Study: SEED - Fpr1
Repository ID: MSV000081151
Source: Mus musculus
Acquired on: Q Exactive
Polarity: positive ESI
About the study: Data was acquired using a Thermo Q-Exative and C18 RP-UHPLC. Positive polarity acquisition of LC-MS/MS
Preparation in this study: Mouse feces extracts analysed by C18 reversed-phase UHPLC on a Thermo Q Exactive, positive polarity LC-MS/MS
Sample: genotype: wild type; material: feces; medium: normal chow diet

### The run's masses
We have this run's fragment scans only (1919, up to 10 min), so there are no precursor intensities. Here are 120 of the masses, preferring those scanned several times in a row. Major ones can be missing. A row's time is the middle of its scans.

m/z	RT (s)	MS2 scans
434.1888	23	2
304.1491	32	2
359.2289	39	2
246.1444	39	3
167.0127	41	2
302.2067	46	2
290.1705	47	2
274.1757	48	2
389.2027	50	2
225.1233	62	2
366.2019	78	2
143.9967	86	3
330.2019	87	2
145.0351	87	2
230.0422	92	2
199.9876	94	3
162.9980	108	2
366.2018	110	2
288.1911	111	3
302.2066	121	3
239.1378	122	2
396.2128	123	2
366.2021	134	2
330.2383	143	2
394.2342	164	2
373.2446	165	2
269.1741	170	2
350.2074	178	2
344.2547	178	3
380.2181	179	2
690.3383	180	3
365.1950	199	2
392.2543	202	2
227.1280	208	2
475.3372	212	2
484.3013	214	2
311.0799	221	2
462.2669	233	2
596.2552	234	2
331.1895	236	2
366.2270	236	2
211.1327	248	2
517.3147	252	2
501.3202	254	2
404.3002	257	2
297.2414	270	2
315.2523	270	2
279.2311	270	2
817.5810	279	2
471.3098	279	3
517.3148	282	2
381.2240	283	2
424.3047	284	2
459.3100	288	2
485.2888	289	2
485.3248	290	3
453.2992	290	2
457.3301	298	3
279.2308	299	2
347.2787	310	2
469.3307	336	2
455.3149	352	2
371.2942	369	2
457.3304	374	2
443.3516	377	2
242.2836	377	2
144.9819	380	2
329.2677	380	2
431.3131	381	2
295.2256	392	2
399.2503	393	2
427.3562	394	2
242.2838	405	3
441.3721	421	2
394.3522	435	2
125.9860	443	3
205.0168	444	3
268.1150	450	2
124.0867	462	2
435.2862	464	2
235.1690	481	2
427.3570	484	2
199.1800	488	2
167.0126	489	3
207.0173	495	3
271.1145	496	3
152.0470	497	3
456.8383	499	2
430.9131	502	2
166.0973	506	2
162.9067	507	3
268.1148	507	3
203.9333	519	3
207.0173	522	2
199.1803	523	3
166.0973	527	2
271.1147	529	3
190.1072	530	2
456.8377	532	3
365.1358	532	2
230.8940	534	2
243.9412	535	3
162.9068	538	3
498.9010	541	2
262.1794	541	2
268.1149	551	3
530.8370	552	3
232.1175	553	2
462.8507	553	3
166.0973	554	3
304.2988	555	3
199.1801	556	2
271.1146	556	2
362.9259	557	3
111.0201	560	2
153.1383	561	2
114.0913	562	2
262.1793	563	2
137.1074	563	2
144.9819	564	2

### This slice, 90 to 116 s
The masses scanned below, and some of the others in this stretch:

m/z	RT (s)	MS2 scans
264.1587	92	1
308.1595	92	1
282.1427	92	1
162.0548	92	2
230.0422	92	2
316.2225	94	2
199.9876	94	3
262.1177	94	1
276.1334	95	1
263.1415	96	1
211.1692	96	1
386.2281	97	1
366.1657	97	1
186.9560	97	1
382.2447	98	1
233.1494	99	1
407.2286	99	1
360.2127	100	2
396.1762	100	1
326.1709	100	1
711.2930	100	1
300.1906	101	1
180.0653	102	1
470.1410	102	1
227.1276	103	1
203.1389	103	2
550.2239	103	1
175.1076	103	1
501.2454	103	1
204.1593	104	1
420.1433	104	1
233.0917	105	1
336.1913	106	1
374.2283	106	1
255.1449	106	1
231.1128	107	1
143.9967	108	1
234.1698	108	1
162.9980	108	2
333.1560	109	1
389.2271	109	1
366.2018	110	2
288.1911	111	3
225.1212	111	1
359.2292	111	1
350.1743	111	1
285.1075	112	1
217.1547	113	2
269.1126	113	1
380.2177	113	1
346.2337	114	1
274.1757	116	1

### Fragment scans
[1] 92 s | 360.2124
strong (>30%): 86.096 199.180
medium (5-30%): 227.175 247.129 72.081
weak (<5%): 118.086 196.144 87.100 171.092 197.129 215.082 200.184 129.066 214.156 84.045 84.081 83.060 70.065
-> C16H30N3O6+; most likely C16H29N3O6 as [M+H]+. No structure assigned. Estimated probability 0.98.
Annotated peaks: m/z 247.129 C10H19N2O5+ | m/z 227.175 C12H23N2O2+ | m/z 199.180 C11H23N2O+ | m/z 118.086 C5H12NO2+ | m/z 86.096 C5H12N+ | m/z 72.081 C4H10N+
Ranked candidates for C16H29N3O6 [M+H]+: Ile-Ile-Asp, CCC(C)C(N)C(=O)NC(C(=O)NC(CC(=O)O)C(=O)O)C(C)CC (0.11) | Ile-Leu-Asp, CCC(C)C(N)C(=O)NC(CC(C)C)C(=O)NC(CC(=O)O)C(=O)O (0.09) | Leu-Ile-Asp, CCC(C)C(NC(=O)C(N)CC(C)C)C(=O)NC(CC(=O)O)C(=O)O (0.08) | Leu-Leu-Asp, CC(C)CC(N)C(=O)NC(CC(C)C)C(=O)NC(CC(=O)O)C(=O)O (0.06) | none of these (0.66)

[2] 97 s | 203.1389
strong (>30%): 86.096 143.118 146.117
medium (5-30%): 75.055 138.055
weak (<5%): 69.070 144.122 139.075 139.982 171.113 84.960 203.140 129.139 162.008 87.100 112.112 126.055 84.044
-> [M+H]+ of C9H18N2O3; a weak lead is methyl (2S)-2-[(2-aminoacetyl)amino]-4-methylpentanoate, COC(=O)C(CC(C)C)NC(=O)CN or something close to it. Estimated probability 0.64. Class: Carboxylic acids and derivatives.
Annotated peaks: m/z 203.140 precursor | m/z 171.113 C8H15N2O2+ (CH4O lost) | m/z 146.117 C7H16NO2+ (C2H3NO lost) | m/z 143.118 C7H15N2O+ (C2H4O2 lost) | m/z 139.075 C8H11O2+ | m/z 86.096 C5H12N+ | m/z 75.055 C2H7N2O+ | m/z 69.070 C5H9+

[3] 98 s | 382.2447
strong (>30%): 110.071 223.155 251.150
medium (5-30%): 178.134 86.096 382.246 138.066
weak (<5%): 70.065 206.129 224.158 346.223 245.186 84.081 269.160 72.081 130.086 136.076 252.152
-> C18H32N5O4+; most likely C18H31N5O4 as [M+H]+. No structure assigned. Estimated probability 1.00. Class: Polypeptides.
Annotated peaks: m/z 382.246 precursor | m/z 251.150 C12H19N4O2+ | m/z 223.155 C11H19N4O+ | m/z 178.134 C10H16N3+ | m/z 138.066 C6H8N3O+ | m/z 110.071 C5H8N3+ | m/z 86.096 C5H12N+ | m/z 70.065 C4H8N+
Ranked candidates for C18H31N5O4 [M+H]+: CC(C)CC(NC(=O)C(CC(C)C)NC(=O)C(N)Cc1cnc[nH]1)C(=O)O (0.16) | CCC(C)C(NC(=O)C(CC(C)C)NC(=O)C(N)Cc1cnc[nH]1)C(=O)O (0.08) | CCC(C)C(NC(=O)C(NC(=O)C(N)Cc1cnc[nH]1)C(C)CC)C(=O)O (0.08) | CCC(C)C(NC(=O)C(N)Cc1cnc[nH]1)C(=O)NC(CC(C)C)C(=O)O (0.06) | none of these (0.62)

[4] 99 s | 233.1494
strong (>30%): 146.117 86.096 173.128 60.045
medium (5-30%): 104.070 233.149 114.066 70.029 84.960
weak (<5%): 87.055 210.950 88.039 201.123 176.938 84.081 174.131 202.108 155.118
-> Level 3: related to the [M+H]+ ion of Ser-Ile, CCC(C)C(NC(=O)C(N)CO)C(=O)O, with +CH2 (+14.0157 Da). Likely C10H20N2O4, observed as [M+H]+. Suggests one more CH2 (methylated form or homolog). The scaffold is a hypothesis.
Annotated peaks: m/z 233.149 precursor | m/z 202.108 C9H16NO4+ (CH5N lost) | m/z 201.123 C9H17N2O3+ (CH4O lost) | m/z 173.128 C8H17N2O2+ (C2H4O2 lost) | m/z 155.118 C8H15N2O+ (C2H6O3 lost) | m/z 146.117 C7H16NO2+ (C3H5NO2 lost) | m/z 88.039 C3H6NO2+ | m/z 87.055 C3H7N2O+ | m/z 86.096 C5H12N+ | m/z 84.081 C5H10N+ | m/z 60.045 C2H6NO+

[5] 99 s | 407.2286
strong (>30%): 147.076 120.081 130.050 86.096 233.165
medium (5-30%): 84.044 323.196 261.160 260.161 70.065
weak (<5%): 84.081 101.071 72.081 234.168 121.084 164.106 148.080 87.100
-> [M+H]+ of C20H30N4O5; a weak lead is Leu-Phe-Gln, CC(C)CC(N)C(=O)NC(Cc1ccccc1)C(=O)NC(CCC(N)=O)C(=O)O or something close to it. Estimated probability 0.53. Class: Polypeptides.
Annotated peaks: m/z 323.196 C17H27N2O4+ (C3H4N2O lost) | m/z 261.160 C15H21N2O2+ | m/z 260.161 C11H22N3O4+ | m/z 233.165 C14H21N2O+ | m/z 147.076 C5H11N2O3+ | m/z 130.050 C5H8NO3+ | m/z 120.081 C8H10N+ | m/z 101.071 C4H9N2O+ | m/z 86.096 C5H12N+ | m/z 84.081 C5H10N+ | m/z 84.044 C4H6NO+ | m/z 70.065 C4H8N+
Ranked candidates for C20H30N4O5 [M+H]+: Leu-Phe-Gln, CC(C)CC(N)C(=O)NC(Cc1ccccc1)C(=O)NC(CCC(N)=O)C(=O)O (0.21) | Ile-Phe-Gln, CCC(C)C(N)C(=O)NC(Cc1ccccc1)C(=O)NC(CCC(N)=O)C(=O)O (0.18) | none of these (0.61)

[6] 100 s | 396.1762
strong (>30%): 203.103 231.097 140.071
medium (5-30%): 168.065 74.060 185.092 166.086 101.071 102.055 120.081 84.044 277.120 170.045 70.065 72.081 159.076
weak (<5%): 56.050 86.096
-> [M+H]+ of C18H25N3O7; a weak lead is Thr-Glu-Phe, CC(O)C(N)C(=O)NC(CCC(=O)O)C(=O)NC(Cc1ccccc1)C(=O)O or something close to it. Estimated probability 0.68. Class: Carboxylic acids and derivatives.
Annotated peaks: m/z 231.097 C9H15N2O5+ | m/z 203.103 C8H15N2O4+ | m/z 185.092 C8H13N2O3+ | m/z 170.045 C7H8NO4+ | m/z 168.065 C8H10NO3+ | m/z 166.086 C9H12NO2+ | m/z 159.076 C6H11N2O3+ | m/z 140.071 C7H10NO2+ | m/z 120.081 C8H10N+ | m/z 102.055 C4H8NO2+ | m/z 101.071 C4H9N2O+ | m/z 84.044 C4H6NO+ | m/z 74.060 C3H8NO+ | m/z 72.081 C4H10N+ | m/z 70.065 C4H8N+

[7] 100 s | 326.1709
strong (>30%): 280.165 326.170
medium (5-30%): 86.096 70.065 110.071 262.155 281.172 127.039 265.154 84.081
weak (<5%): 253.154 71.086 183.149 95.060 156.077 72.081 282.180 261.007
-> C15H24N3O5+; most likely C15H23N3O5 as [M+H]+. No structure assigned. Estimated probability 0.83.
Annotated peaks: m/z 326.170 precursor | m/z 280.165 C14H22N3O3+ (CH2O2 lost) | m/z 265.154 C14H21N2O3+ (CH3NO2 lost) | m/z 262.155 C14H20N3O2+ (CH2O2 + H2O lost) | m/z 253.154 C13H21N2O3+ (C2H3NO2 lost) | m/z 127.039 C6H7O3+ | m/z 110.071 C5H8N3+ | m/z 86.096 C5H12N+ | m/z 84.081 C5H10N+ | m/z 70.065 C4H8N+

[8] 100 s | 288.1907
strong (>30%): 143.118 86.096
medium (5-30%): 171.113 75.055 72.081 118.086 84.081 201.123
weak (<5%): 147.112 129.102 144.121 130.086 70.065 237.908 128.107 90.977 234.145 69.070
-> C13H26N3O4+; most likely C13H25N3O4 as [M+H]+. No structure assigned. Estimated probability 0.98.
Annotated peaks: m/z 201.123 C9H17N2O3+ (C4H9NO lost) | m/z 171.113 C8H15N2O2+ | m/z 143.118 C7H15N2O+ | m/z 118.086 C5H12NO2+ | m/z 86.096 C5H12N+ | m/z 84.081 C5H10N+ | m/z 75.055 C2H7N2O+ | m/z 72.081 C4H10N+
Ranked candidates for C13H25N3O4 [M+H]+: Gly-Ile-Val, CCC(C)C(NC(=O)CN)C(=O)NC(C(=O)O)C(C)C (0.23) | Gly-Leu-Val, CC(C)CC(NC(=O)CN)C(=O)NC(C(=O)O)C(C)C (0.07) | none of these (0.70)

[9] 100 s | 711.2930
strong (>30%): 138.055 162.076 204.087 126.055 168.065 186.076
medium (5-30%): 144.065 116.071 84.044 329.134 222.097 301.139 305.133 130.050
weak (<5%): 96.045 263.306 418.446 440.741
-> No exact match. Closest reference: (NAG)(NAM)-Ae, CC(=O)NC1C(OC2C(CO)OC(O)C(NC(C)=O)C2OC(C)C(=O)NC(C)C(=O)NC(CCC(=O)O)C(=O)O)OC(CO)C(O)C1O ([M+H]+ 697.2774), shifted by +14.0157 (+CH2). So [M+H]+ of C28H46N4O17. Probably one more CH2 (methylated form or homolog); the site is not known. The scaffold is a hypothesis.
Annotated peaks: m/z 301.139 C13H21N2O6+ | m/z 204.087 C8H14NO5+ | m/z 186.076 C8H12NO4+ | m/z 168.065 C8H10NO3+ | m/z 162.076 C6H12NO4+ | m/z 144.065 C6H10NO3+ | m/z 138.055 C7H8NO2+ | m/z 130.050 C5H8NO3+ | m/z 126.055 C6H8NO2+ | m/z 116.071 C5H10NO2+ | m/z 84.044 C4H6NO+

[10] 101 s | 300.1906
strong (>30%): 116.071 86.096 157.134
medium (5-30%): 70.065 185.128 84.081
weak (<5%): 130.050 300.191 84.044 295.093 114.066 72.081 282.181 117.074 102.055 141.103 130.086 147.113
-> C14H26N3O4+; most likely C14H25N3O4 as [M+H]+. No structure assigned. Estimated probability 0.99. Class: Carboxylic acids and derivatives.
Annotated peaks: m/z 300.191 precursor | m/z 185.128 C9H17N2O2+ | m/z 157.134 C8H17N2O+ | m/z 130.050 C5H8NO3+ | m/z 116.071 C5H10NO2+ | m/z 86.096 C5H12N+ | m/z 84.081 C5H10N+ | m/z 70.065 C4H8N+
Ranked candidates for C14H25N3O4 [M+H]+: Ala-Ile-Pro, CCC(C)C(NC(=O)C(C)N)C(=O)N1CCCC1C(=O)O (0.11) | Ala-Leu-Pro, CC(C)CC(NC(=O)C(C)N)C(=O)N1CCCC1C(=O)O (0.09) | none of these (0.80)

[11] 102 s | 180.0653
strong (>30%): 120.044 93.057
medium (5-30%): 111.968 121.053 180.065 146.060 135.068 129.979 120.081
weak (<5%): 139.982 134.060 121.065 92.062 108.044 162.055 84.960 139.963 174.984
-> C9H10NO3+; most likely C9H9NO3 as [M+H]+. No structure assigned. Estimated probability 0.83.
Annotated peaks: m/z 180.065 precursor | m/z 134.060 C8H8NO+ (CH2O2 lost) | m/z 121.053 C7H7NO+• | m/z 120.044 C7H6NO+ (C2H4O2 lost) | m/z 93.057 C6H7N+•

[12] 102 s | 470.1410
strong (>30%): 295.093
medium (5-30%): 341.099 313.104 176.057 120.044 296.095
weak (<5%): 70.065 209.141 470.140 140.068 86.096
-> C20H20N7O7+; most likely C20H19N7O7 as [M+H]+. No structure assigned. Estimated probability 0.99. Class: Carboxylic acids and derivatives.
Annotated peaks: m/z 470.140 precursor | m/z 341.099 C15H13N6O4+ | m/z 176.057 C7H6N5O+ | m/z 120.044 C7H6NO+
Ranked candidates for C20H19N7O7 [M+H]+: N=c1nc(O)c2nc(CN(C=O)c3ccc(C(=O)NC(CCC(=O)O)C(=O)O)cc3)cnc2[nH]1 (0.45) | none of these (0.55)

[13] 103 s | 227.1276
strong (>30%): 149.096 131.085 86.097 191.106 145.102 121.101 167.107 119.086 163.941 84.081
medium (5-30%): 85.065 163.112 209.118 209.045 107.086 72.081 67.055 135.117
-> Neutral losses: H2O to 209.118, 2 H2O to 191.106, C2H4O2 to 167.107, CH2O2 + H2O to 163.112. By mass alone: 163.112 C11H15O+, 149.096 C10H13O+, 135.117 C10H15+, 121.101 C9H13+, 119.086 C9H11+, 107.086 C8H11+, 86.097 C5H12N+, 85.065 C5H9O+, 84.081 C5H10N+, 72.081 C4H10N+, 67.055 C5H7+.

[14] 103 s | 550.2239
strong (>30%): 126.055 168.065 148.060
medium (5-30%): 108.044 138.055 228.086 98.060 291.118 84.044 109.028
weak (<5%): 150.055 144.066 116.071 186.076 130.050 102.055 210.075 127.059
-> The ion is C22H36N3O13+. Estimated probability 1.00.
Annotated peaks: m/z 291.118 C11H19N2O7+ | m/z 228.086 C10H14NO5+ | m/z 186.076 C8H12NO4+ | m/z 168.065 C8H10NO3+ | m/z 150.055 C8H8NO2+ | m/z 148.060 C5H10NO4+ | m/z 144.066 C6H10NO3+ | m/z 138.055 C7H8NO2+ | m/z 130.050 C5H8NO3+ | m/z 126.055 C6H8NO2+ | m/z 116.071 C5H10NO2+ | m/z 109.028 C6H5O2+ | m/z 108.044 C6H6NO+ | m/z 98.060 C5H8NO+ | m/z 84.044 C4H6NO+

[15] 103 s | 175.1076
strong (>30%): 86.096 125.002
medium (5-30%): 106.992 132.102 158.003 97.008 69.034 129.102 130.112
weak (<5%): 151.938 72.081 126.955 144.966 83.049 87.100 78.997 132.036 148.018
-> Best ion formula, uncertain: C7H15N2O3+. This spectrum alone may not be enough to confirm it. Estimated probability 0.72.
Annotated peaks: m/z 132.102 C6H14NO2+ (HNCO lost) | m/z 129.102 C6H13N2O+ (CH2O2 lost) | m/z 86.096 C5H12N+ (C2H3NO3 lost) | m/z 72.081 C4H10N+ | m/z 69.034 C4H5O+
Ranked candidates for C7H14N2O3 [M+H]+: CC(C)CC(NC(N)=O)C(=O)O (0.27) | 2-(carbamoylamino)-3-methylpentanoic acid, CCC(C)C(NC(N)=O)C(=O)O (0.06) | none of these (0.67)

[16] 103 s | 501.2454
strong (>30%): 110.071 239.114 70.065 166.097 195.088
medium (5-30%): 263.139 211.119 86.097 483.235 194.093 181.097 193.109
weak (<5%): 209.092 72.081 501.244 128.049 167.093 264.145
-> C24H33N6O6+; most likely C24H32N6O6 as [M+H]+. No structure assigned. Estimated probability 0.99. Class: Polypeptides.
Annotated peaks: m/z 501.244 precursor | m/z 483.235 C24H31N6O5+ (H2O lost) | m/z 263.139 C14H19N2O3+ | m/z 239.114 C10H15N4O3+ | m/z 211.119 C9H15N4O2+ | m/z 209.092 C10H13N2O3+ | m/z 195.088 C8H11N4O2+ | m/z 194.093 C9H12N3O2+ | m/z 193.109 C9H13N4O+ | m/z 181.097 C9H13N2O2+ | m/z 166.097 C8H12N3O+ | m/z 110.071 C5H8N3+ | m/z 86.097 C5H12N+ | m/z 70.065 C4H8N+
Ranked candidates for C24H32N6O6 [M+H]+: CC(O)C(NC(=O)C(N)Cc1cnc[nH]1)C(=O)N1CCCC1C(=O)NC(Cc1ccccc1)C(=O)O (in silico) (0.21) | none of these (0.79)

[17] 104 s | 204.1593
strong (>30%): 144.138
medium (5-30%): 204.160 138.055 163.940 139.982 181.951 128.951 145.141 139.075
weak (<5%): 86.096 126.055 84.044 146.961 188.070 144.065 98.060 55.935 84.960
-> Best ion formula, uncertain: C10H22NO3+. Estimated probability 0.78.
Annotated peaks: m/z 204.160 precursor | m/z 144.138 C8H18NO+ (C2H4O2 lost) | m/z 86.096 C5H12N+ | m/z 84.044 C4H6NO+

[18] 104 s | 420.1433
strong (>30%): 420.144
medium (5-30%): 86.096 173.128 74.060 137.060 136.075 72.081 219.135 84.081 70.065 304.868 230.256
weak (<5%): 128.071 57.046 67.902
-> Candidate ion formulas, none certain: C16H26N3O8S+, score 0.18. By mass alone: 128.071 C6H10NO2+, 86.096 C5H12N+, 84.081 C5H10N+, 74.060 C3H8NO+, 72.081 C4H10N+, 70.065 C4H8N+.

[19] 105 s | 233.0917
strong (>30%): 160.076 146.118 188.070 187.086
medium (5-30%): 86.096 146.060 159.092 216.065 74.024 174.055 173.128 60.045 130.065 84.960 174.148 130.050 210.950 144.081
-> C12H13N2O3+; most likely C12H12N2O3 as [M+H]+. No structure assigned. Estimated probability 0.74.
Annotated peaks: m/z 216.065 C12H10NO3+ (NH3 lost) | m/z 188.070 C11H10NO2+ (CH3NO lost) | m/z 187.086 C11H11N2O+ (CH2O2 lost) | m/z 174.055 C10H8NO2+ (C2H5NO lost) | m/z 160.076 C10H10NO+ (C2H3NO2 lost) | m/z 159.092 C10H11N2+ (C2H2O3 lost) | m/z 146.060 C9H8NO+ (C3H5NO2 lost) | m/z 144.081 C10H10N+ (C2H3NO3 lost) | m/z 130.065 C9H8N+ | m/z 130.050 C5H8NO3+ | m/z 74.024 C2H4NO2+ | m/z 60.045 C2H6NO+
Ranked candidates for C12H12N2O3 [M+H]+: 1-formyl-d-tryptophan, NC(Cc1cn(C=O)c2ccccc12)C(=O)O (0.12) | O=CNC(Cc1c[nH]c2ccccc12)C(=O)O (0.10) | none of these (0.78)

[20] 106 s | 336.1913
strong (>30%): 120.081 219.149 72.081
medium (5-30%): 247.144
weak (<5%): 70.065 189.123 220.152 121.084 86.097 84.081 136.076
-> C17H26N3O4+; most likely C17H25N3O4 as [M+H]+. No structure assigned. Estimated probability 1.00.
Annotated peaks: m/z 247.144 C14H19N2O2+ (C3H7NO2 lost) | m/z 219.149 C13H19N2O+ | m/z 189.123 C8H17N2O3+ | m/z 120.081 C8H10N+ | m/z 72.081 C4H10N+ | m/z 70.065 C4H8N+
Ranked candidates for C17H25N3O4 [M+H]+: Phe-Val-Ala, CC(NC(=O)C(NC(=O)C(N)Cc1ccccc1)C(C)C)C(=O)O (0.45) | Phe-Ala-Val, CC(NC(=O)C(N)Cc1ccccc1)C(=O)NC(C(=O)O)C(C)C (0.08) | none of these (0.47)

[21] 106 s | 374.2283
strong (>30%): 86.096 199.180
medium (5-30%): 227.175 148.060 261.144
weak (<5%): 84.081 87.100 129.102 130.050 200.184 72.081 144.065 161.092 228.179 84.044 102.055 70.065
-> [M+H]+ of C17H31N3O6; a weak lead is Ile-Ile-Glu, CCC(C)C(N)C(=O)NC(C(=O)NC(CCC(=O)O)C(=O)O)C(C)CC or something close to it. Estimated probability 0.51.
Annotated peaks: m/z 261.144 C11H21N2O5+ | m/z 227.175 C12H23N2O2+ | m/z 199.180 C11H23N2O+ | m/z 148.060 C5H10NO4+ | m/z 86.096 C5H12N+
Ranked candidates for C17H31N3O6 [M+H]+: Ile-Ile-Glu, CCC(C)C(N)C(=O)NC(C(=O)NC(CCC(=O)O)C(=O)O)C(C)CC (0.17) | Leu-Leu-Glu, CC(C)CC(N)C(=O)NC(CC(C)C)C(=O)NC(CCC(=O)O)C(=O)O (0.10) | Ile-Leu-Glu, CCC(C)C(N)C(=O)NC(CC(C)C)C(=O)NC(CCC(=O)O)C(=O)O (0.07) | Leu-Ile-Glu, CCC(C)C(NC(=O)C(N)CC(C)C)C(=O)NC(CCC(=O)O)C(=O)O (0.05) | none of these (0.61)

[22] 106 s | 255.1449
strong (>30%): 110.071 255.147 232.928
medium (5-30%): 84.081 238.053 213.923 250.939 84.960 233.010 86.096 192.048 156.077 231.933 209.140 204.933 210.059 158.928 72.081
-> By mass alone: 86.096 C5H12N+, 84.081 C5H10N+, 72.081 C4H10N+.

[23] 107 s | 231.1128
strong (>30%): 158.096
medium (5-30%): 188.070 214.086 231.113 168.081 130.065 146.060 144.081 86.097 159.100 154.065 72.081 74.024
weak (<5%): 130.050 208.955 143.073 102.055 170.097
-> Neutral formula C13H14N2O2 ([M+H]+); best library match Tetrahydroharman-3-carboxylic acid, SMILES CC1NC(C(=O)O)Cc2c1[nH]c1ccccc21.
Annotated peaks: m/z 231.113 precursor | m/z 214.086 C13H12NO2+ (NH3 lost) | m/z 188.070 C11H10NO2+ (C2H5N lost) | m/z 170.097 C12H12N+ (CH3NO2 lost) | m/z 168.081 C12H10N+ (CH5NO2 lost) | m/z 158.096 C11H12N+ (C2H3NO2 lost) | m/z 154.065 C11H8N+ (C2H7NO2 lost) | m/z 146.060 C9H8NO+ (C4H7NO lost) | m/z 144.081 C10H10N+ (C3H5NO2 lost) | m/z 130.065 C9H8N+ indolylmethyl (quinolinium) | m/z 102.055 C4H8NO2+ | m/z 74.024 C2H4NO2+

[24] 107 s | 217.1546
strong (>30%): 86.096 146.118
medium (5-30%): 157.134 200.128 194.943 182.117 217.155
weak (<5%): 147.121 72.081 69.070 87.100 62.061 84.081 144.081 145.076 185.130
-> C10H21N2O3+; most likely C10H20N2O3 as [M+H]+. No structure assigned. Estimated probability 0.98. Class: Carboxylic acids and derivatives.
Annotated peaks: m/z 217.155 precursor | m/z 200.128 C10H18NO3+ (NH3 lost) | m/z 182.117 C10H16NO2+ (H2O + NH3 lost) | m/z 157.134 C8H17N2O+ (C2H4O2 lost) | m/z 146.118 C7H16NO2+ (C3H5NO lost) | m/z 86.096 C5H12N+

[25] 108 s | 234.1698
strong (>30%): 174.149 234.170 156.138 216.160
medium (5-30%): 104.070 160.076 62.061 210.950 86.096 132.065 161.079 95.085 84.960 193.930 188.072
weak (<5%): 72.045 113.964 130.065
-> The ion is C11H24NO4+. Estimated probability 0.99.
Annotated peaks: m/z 234.170 precursor | m/z 216.160 C11H22NO3+ (H2O lost) | m/z 174.149 C9H20NO2+ (C2H4O2 lost) | m/z 156.138 C9H18NO+ (C2H6O3 lost) | m/z 132.065 C5H10NO3+ | m/z 104.070 C4H10NO2+ | m/z 95.085 C7H11+ | m/z 86.096 C5H12N+ | m/z 72.045 C3H6NO+ | m/z 62.061 C2H8NO+

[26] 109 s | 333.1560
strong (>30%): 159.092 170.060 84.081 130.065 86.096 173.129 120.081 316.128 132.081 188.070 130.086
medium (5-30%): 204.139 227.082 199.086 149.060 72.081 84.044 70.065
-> Best ion formula, uncertain: C16H21N4O4+. Estimated probability 0.56. Class: Carboxylic acids and derivatives.
Annotated peaks: m/z 316.128 C16H18N3O4+ (NH3 lost) | m/z 227.082 C13H11N2O2+ | m/z 204.139 C13H18NO+ | m/z 199.086 C12H11N2O+ | m/z 188.070 C11H10NO2+ | m/z 173.129 C8H17N2O2+ | m/z 170.060 C11H8NO+ | m/z 159.092 C10H11N2+ | m/z 149.060 C9H9O2+ | m/z 132.081 C9H10N+ | m/z 130.086 C6H12NO2+ | m/z 130.065 C9H8N+ | m/z 120.081 C8H10N+ | m/z 86.096 C5H12N+ | m/z 84.081 C5H10N+ | m/z 84.044 C4H6NO+ | m/z 72.081 C4H10N+ | m/z 70.065 C4H8N+
Ranked candidates for C16H20N4O4 [M+H]+: Glutaminyl-tryptophan, NC(=O)CCC(N)C(=O)NC(Cc1c[nH]c2ccccc12)C(=O)O (0.15) | tryptophylglutamine, NC(=O)CCC(NC(=O)C(N)Cc1c[nH]c2ccccc12)C(=O)O (0.08) | none of these (0.77)

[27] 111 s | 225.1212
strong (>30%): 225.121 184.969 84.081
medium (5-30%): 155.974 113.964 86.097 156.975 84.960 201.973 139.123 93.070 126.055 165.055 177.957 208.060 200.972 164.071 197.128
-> The ion is C9H18N2NaO3+. This ion alone may not settle the call.

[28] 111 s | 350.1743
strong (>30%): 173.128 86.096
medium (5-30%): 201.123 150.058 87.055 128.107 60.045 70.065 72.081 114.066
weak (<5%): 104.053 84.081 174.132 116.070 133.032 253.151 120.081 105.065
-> C14H28N3O5S+; most likely C14H27N3O5S as [M+H]+. No structure assigned. Estimated probability 0.99. Class: Carboxylic acids and derivatives.
Annotated peaks: m/z 201.123 C9H17N2O3+ | m/z 173.128 C8H17N2O2+ | m/z 150.058 C5H12NO2S+ | m/z 128.107 C7H14NO+ | m/z 114.066 C4H8N3O+ | m/z 104.053 C4H10NS+ | m/z 87.055 C3H7N2O+ | m/z 86.096 C5H12N+ | m/z 84.081 C5H10N+ | m/z 72.081 C4H10N+ | m/z 70.065 C4H8N+ | m/z 60.045 C2H6NO+

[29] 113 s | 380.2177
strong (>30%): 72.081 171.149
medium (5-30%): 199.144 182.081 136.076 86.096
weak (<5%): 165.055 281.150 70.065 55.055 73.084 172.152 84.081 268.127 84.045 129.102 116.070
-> [M+H]+ of C19H29N3O5; probably Val-Val-Tyr, CC(C)C(N)C(=O)NC(C(=O)NC(Cc1ccc(O)cc1)C(=O)O)C(C)C or a near isomer. Estimated probability 0.71. Class: Polypeptides.
Annotated peaks: m/z 199.144 C10H19N2O2+ | m/z 182.081 C9H12NO3+ | m/z 171.149 C9H19N2O+ | m/z 165.055 C9H9O3+ | m/z 136.076 C8H10NO+ | m/z 86.096 C5H12N+ | m/z 72.081 C4H10N+

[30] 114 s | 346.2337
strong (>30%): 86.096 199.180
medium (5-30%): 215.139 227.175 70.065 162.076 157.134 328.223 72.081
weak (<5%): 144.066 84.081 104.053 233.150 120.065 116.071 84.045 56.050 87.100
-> [M+H]+ of C16H31N3O5; a weak lead is Leu-Leu-Thr, CC(C)CC(N)C(=O)NC(CC(C)C)C(=O)NC(C(=O)O)C(C)O or something close to it. Estimated probability 0.50. Class: Polypeptides.
Annotated peaks: m/z 328.223 C16H30N3O4+ (H2O lost) | m/z 227.175 C12H23N2O2+ | m/z 215.139 C10H19N2O3+ | m/z 199.180 C11H23N2O+ | m/z 162.076 C6H12NO4+ | m/z 157.134 C8H17N2O+ | m/z 144.066 C6H10NO3+ | m/z 86.096 C5H12N+ | m/z 84.081 C5H10N+ | m/z 72.081 C4H10N+ | m/z 70.065 C4H8N+

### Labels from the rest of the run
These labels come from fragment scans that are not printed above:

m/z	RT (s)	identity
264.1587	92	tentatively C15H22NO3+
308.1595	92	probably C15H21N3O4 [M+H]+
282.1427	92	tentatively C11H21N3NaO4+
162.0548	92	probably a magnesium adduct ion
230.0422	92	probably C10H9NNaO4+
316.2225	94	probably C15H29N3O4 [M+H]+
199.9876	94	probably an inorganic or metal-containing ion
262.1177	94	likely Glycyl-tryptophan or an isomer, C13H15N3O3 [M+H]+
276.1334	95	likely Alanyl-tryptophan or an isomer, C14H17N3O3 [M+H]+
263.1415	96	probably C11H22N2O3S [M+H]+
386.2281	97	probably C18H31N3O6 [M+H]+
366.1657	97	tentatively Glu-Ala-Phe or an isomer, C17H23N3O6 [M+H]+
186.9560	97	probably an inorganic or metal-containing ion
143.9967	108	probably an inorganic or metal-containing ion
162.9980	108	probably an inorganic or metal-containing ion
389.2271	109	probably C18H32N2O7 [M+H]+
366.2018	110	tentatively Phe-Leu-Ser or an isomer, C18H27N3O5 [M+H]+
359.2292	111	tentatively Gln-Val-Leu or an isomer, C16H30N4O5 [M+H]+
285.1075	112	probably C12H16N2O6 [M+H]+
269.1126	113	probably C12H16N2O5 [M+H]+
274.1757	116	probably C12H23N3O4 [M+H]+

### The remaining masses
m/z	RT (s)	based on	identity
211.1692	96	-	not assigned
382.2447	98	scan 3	probably C18H31N5O4 [M+H]+
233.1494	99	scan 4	probably C10H20N2O4 [M+H]+
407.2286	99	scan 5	tentatively Leu-Phe-Gln or an isomer, C20H30N4O5 [M+H]+
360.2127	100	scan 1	probably C16H29N3O6 [M+H]+
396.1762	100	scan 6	tentatively Thr-Glu-Phe or an isomer, C18H25N3O7 [M+H]+
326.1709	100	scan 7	probably C15H23N3O5 [M+H]+
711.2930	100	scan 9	probably C28H46N4O17 [M+H]+
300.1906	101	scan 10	probably C14H25N3O4 [M+H]+
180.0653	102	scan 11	probably C9H9NO3 [M+H]+
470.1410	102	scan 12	probably C20H19N7O7 [M+H]+
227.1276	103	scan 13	not assigned
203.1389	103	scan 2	tentatively methyl (2S)-2-[(2-aminoacetyl)amino]-4-methylpentanoate or an isomer, C9H18N2O3 [M+H]+
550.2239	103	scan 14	C22H36N3O13+
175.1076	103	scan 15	tentatively C7H15N2O3+
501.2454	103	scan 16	probably C24H32N6O6 [M+H]+
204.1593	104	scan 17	tentatively C10H22NO3+
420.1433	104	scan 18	not assigned
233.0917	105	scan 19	probably C12H12N2O3 [M+H]+
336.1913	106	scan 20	probably C17H25N3O4 [M+H]+
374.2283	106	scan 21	tentatively Ile-Ile-Glu or an isomer, C17H31N3O6 [M+H]+
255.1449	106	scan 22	not assigned
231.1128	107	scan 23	putatively Tetrahydroharman-3-carboxylic acid, C13H14N2O2 [M+H]+
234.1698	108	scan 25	C11H24NO4+
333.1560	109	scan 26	tentatively C16H21N4O4+
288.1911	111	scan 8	probably C13H25N3O4 [M+H]+
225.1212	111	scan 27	probably C9H18N2NaO3+
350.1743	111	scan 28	probably C14H27N3O5S [M+H]+
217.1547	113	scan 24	probably C10H20N2O3 [M+H]+
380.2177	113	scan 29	likely Val-Val-Tyr or an isomer, C19H29N3O5 [M+H]+
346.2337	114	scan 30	tentatively Leu-Leu-Thr or an isomer, C16H31N3O5 [M+H]+